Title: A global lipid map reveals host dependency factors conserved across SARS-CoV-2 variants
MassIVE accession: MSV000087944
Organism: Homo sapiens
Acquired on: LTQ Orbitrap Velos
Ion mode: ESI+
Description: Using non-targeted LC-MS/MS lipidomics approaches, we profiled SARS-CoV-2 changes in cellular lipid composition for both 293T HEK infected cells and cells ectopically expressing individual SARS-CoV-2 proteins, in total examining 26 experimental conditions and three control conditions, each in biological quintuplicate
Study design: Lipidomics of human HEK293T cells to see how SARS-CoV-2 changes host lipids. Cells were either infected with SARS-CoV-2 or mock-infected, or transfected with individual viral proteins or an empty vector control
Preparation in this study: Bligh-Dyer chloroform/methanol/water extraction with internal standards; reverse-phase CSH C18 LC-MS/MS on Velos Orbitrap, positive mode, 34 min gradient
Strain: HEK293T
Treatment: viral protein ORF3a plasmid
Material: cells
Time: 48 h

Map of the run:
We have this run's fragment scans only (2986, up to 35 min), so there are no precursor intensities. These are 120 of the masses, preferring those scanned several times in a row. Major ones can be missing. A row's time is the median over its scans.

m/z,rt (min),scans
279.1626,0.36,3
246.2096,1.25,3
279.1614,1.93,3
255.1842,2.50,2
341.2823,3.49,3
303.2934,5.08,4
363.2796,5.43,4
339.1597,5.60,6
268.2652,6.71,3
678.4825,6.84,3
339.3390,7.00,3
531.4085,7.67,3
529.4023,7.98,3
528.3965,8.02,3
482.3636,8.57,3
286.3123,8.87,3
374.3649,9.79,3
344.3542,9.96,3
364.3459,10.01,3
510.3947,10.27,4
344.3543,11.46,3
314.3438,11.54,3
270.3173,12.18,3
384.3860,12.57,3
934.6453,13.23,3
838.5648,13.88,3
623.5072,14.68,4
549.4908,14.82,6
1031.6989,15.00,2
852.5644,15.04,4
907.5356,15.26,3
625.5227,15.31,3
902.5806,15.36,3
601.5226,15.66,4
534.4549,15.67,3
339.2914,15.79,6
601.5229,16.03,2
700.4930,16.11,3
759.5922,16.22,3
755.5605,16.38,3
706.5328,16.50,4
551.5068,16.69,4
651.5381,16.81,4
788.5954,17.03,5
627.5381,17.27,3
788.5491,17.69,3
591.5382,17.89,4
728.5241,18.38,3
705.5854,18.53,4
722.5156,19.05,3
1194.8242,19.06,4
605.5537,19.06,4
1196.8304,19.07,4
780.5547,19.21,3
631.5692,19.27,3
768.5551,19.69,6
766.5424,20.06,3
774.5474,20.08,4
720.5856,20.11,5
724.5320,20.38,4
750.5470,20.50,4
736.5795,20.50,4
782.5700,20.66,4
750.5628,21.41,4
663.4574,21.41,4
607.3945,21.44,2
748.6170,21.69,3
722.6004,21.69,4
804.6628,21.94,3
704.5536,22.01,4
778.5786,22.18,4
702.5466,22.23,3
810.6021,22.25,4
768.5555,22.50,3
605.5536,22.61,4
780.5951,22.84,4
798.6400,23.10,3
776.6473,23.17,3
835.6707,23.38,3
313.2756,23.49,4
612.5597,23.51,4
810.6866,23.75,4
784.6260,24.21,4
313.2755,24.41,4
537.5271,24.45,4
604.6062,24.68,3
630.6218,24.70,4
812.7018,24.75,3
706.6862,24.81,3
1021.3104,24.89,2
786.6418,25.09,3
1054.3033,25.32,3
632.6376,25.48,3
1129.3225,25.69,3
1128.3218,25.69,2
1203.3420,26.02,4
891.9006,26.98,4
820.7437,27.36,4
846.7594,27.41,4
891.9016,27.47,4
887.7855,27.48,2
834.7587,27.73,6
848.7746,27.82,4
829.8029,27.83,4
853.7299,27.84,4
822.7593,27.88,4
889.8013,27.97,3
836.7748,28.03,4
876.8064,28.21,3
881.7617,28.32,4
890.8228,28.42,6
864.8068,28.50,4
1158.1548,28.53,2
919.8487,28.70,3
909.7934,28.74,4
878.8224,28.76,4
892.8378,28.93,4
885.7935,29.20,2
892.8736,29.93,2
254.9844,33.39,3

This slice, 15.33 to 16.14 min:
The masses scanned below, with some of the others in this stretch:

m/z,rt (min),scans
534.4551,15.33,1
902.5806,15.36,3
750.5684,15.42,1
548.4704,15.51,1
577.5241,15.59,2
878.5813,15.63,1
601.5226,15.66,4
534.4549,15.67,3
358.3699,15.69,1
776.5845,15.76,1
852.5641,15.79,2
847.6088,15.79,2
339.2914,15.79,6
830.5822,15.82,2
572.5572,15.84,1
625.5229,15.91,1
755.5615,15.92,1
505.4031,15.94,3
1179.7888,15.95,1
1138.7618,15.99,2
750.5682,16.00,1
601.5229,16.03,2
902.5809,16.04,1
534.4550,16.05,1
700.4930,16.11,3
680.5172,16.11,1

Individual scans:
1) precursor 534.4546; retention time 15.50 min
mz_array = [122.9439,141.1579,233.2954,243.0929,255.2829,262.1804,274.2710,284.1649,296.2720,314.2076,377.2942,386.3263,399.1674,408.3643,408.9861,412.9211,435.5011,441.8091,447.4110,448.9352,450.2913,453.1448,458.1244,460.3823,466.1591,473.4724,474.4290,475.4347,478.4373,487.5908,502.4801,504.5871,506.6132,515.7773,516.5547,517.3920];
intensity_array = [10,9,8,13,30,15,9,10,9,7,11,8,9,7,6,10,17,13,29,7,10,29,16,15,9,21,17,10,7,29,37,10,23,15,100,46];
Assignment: Ion formula probably C33H60NO4+. Some main peaks are unassigned, so the spectrum may be mixed.

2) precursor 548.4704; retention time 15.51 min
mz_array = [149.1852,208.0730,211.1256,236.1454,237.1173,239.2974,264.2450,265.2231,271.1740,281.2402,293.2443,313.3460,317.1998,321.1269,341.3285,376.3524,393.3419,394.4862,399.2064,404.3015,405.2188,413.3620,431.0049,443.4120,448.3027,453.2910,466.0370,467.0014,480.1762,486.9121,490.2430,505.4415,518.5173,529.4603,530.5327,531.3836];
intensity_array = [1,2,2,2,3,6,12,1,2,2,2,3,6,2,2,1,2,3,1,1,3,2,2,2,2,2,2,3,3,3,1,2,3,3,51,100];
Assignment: Ion formula probably C34H62NO4+. A better scan would help confirm this. Some main peaks are unassigned, so the spectrum may be mixed.

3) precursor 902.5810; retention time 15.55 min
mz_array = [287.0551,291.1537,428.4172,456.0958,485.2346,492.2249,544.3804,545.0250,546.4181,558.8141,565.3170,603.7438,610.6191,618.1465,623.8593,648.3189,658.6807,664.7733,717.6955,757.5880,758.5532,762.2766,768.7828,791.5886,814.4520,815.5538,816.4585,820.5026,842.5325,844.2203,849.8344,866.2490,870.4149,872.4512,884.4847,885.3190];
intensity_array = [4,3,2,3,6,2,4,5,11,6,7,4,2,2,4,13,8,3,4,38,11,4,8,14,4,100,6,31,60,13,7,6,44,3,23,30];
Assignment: Ion formula probably C47H85NO13P+. A better scan would help confirm this.

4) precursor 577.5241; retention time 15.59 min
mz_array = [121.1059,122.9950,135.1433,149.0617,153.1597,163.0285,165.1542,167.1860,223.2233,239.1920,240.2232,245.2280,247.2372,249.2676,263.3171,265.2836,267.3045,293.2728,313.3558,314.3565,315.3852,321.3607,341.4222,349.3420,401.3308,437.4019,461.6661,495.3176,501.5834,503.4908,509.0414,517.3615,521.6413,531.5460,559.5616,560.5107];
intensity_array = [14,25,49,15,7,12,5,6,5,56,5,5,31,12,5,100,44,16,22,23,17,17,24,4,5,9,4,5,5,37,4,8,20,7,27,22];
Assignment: Ion formula probably C37H69O4+. A better scan would help confirm this. Some main peaks are unassigned, so the spectrum may be mixed.

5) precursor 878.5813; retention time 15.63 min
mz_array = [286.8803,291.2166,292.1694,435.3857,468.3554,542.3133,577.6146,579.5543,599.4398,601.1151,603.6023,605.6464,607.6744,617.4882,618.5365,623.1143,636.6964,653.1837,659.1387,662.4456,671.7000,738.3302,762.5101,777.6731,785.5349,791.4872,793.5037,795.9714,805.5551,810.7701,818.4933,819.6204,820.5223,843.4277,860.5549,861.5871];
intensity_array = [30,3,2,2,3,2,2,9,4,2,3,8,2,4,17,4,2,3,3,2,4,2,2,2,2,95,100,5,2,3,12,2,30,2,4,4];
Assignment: Ion formula probably C45H85NO13P+. A better scan would help confirm this.

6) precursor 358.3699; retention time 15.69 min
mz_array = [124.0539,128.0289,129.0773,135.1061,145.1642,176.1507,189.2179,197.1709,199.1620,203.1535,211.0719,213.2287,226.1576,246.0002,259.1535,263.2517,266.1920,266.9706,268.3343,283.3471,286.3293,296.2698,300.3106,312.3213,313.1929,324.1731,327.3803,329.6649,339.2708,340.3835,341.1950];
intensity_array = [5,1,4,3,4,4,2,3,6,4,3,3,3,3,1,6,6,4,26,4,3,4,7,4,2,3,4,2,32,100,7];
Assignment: Ion formula probably C22H48NO2+.

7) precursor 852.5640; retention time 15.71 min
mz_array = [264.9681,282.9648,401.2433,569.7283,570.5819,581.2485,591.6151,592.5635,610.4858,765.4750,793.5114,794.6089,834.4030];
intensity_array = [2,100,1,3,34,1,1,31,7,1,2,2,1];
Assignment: Ion formula probably C43H83NO13P+. A better scan would help confirm this. (p = 0.69).
Peaks: 610.4858 C32H69NO7P+

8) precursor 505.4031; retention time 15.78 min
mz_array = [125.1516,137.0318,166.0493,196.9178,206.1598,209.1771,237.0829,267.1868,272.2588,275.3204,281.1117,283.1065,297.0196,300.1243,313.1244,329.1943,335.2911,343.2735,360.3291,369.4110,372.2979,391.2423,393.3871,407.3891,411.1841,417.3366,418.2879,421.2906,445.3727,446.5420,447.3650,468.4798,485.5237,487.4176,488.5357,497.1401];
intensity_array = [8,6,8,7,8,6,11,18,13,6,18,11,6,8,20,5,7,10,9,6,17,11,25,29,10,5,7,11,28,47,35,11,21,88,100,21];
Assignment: Ion formula probably C30H53N2O4+. A better scan would help confirm this. Some main peaks are unassigned, so the spectrum may be mixed.

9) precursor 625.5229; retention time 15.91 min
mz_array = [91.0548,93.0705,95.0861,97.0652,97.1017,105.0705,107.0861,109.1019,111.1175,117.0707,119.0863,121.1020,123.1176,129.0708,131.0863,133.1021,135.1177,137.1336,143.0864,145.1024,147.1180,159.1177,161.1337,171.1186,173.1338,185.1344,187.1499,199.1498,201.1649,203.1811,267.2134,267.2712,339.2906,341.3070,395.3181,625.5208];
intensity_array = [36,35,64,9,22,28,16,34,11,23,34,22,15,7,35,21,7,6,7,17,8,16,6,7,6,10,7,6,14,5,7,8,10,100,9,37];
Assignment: Ion formula probably C41H69O4+.
Peaks: 625.5208 C41H69O4+ precursor; 395.3181 C24H43O4+; 341.3070 C21H41O3+; 339.2906 C21H39O3+; 267.2134 C20H27+; 203.1811 C15H23+; 201.1649 C15H21+; 199.1498 C15H19+; 187.1499 C14H19+; 185.1344 C14H17+; 173.1338 C13H17+; 171.1186 C13H15+; 161.1337 C12H17+; 159.1177 C12H15+; 147.1180 C11H15+; 145.1024 C11H13+; 143.0864 C11H11+; 137.1336 C10H17+; 135.1177 C10H15+; 133.1021 C10H13+; 131.0863 C10H11+; 129.0708 C10H9+; 123.1176 C9H15+; 121.1020 C9H13+; 119.0863 C9H11+; 117.0707 C9H9+; 111.1175 C8H15+; 109.1019 C8H13+; 107.0861 C8H11+; 105.0705 C8H9+; 97.1017 C7H13+; 97.0652 C6H9O+; 95.0861 C7H11+; 93.0705 C7H9+; 91.0548 C7H7+

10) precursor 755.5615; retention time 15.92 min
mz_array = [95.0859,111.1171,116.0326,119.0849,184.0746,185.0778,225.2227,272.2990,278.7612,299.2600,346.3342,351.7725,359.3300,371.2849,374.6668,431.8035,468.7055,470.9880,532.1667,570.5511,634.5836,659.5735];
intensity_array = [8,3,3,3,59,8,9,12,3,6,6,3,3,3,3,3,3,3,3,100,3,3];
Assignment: Ranked ion formulas (unconfirmed): C45H75N2O7+, score 0.13. Small ions: 95.0859 C7H11+.

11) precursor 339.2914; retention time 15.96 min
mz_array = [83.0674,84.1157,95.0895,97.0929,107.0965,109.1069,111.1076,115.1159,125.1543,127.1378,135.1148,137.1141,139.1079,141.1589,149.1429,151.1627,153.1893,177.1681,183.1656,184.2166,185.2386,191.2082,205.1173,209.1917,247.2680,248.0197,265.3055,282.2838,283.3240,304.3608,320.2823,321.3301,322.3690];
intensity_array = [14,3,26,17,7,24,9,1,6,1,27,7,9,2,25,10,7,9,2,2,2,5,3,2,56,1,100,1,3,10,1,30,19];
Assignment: Ion formula C21H39O3+; adduct and structure open. A better scan would help confirm this. Some main peaks are unassigned, so the spectrum may be mixed.

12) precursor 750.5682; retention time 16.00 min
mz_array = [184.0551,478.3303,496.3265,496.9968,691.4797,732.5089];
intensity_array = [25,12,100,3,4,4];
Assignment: Ion formula probably C40H81NO9P+. A better scan would help confirm this. Some main peaks are unassigned, so the spectrum may be mixed.

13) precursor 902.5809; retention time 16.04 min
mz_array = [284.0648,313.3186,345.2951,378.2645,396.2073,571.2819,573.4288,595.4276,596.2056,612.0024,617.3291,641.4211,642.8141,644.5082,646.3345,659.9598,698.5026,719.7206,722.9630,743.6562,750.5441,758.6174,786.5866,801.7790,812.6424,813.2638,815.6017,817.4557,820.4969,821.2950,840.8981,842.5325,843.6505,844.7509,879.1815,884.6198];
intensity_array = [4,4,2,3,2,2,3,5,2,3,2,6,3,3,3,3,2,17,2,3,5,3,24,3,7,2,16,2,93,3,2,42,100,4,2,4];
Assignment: Ion formula probably C47H85NO13P+. A better scan would help confirm this.

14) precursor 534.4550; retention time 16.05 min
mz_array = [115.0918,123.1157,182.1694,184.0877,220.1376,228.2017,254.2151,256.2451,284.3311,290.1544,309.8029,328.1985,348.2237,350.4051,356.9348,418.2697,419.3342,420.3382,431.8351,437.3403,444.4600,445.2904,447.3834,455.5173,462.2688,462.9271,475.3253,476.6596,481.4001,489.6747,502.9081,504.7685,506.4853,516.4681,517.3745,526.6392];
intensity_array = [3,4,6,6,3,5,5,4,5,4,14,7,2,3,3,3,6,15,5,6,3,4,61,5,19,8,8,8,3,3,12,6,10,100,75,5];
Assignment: Ion formula probably C33H60NO4+. A better scan would help confirm this. Some main peaks are unassigned, so the spectrum may be mixed.

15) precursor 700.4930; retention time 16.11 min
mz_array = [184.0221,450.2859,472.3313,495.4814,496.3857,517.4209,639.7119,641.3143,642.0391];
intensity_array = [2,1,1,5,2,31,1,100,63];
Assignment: Ion formula probably C36H72NNaO8P+. Some main peaks are unassigned, so the spectrum may be mixed.

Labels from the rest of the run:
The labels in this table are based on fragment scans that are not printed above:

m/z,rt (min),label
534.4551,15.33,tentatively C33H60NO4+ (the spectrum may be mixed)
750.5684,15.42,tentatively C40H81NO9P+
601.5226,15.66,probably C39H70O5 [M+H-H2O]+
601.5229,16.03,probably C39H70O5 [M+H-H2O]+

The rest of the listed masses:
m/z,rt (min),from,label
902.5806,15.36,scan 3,tentatively C47H85NO13P+
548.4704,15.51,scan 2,tentatively C34H62NO4+ (the spectrum may be mixed)
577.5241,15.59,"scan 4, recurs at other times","tentatively C37H69O4+ (the spectrum may be mixed) (perhaps background, or a peak's tail)"
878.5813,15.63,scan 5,tentatively C45H85NO13P+
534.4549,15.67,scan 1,tentatively C33H60NO4+ (the spectrum may be mixed)
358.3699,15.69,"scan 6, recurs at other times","tentatively C22H48NO2+ (perhaps background, or a peak's tail)"
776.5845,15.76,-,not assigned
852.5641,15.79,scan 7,tentatively C43H83NO13P+
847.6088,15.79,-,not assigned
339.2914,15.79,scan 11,probably C21H39O3+ (the spectrum may be mixed)
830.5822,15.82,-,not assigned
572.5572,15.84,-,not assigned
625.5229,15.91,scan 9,tentatively C41H69O4+
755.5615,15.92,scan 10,not assigned
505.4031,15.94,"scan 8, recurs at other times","tentatively C30H53N2O4+ (the spectrum may be mixed) (perhaps background, or a peak's tail)"
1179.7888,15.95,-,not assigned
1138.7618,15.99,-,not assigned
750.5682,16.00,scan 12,tentatively C40H81NO9P+ (the spectrum may be mixed)
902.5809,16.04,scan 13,tentatively C47H85NO13P+
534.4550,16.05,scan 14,tentatively C33H60NO4+ (the spectrum may be mixed)
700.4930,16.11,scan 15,tentatively C36H72NNaO8P+ (the spectrum may be mixed)
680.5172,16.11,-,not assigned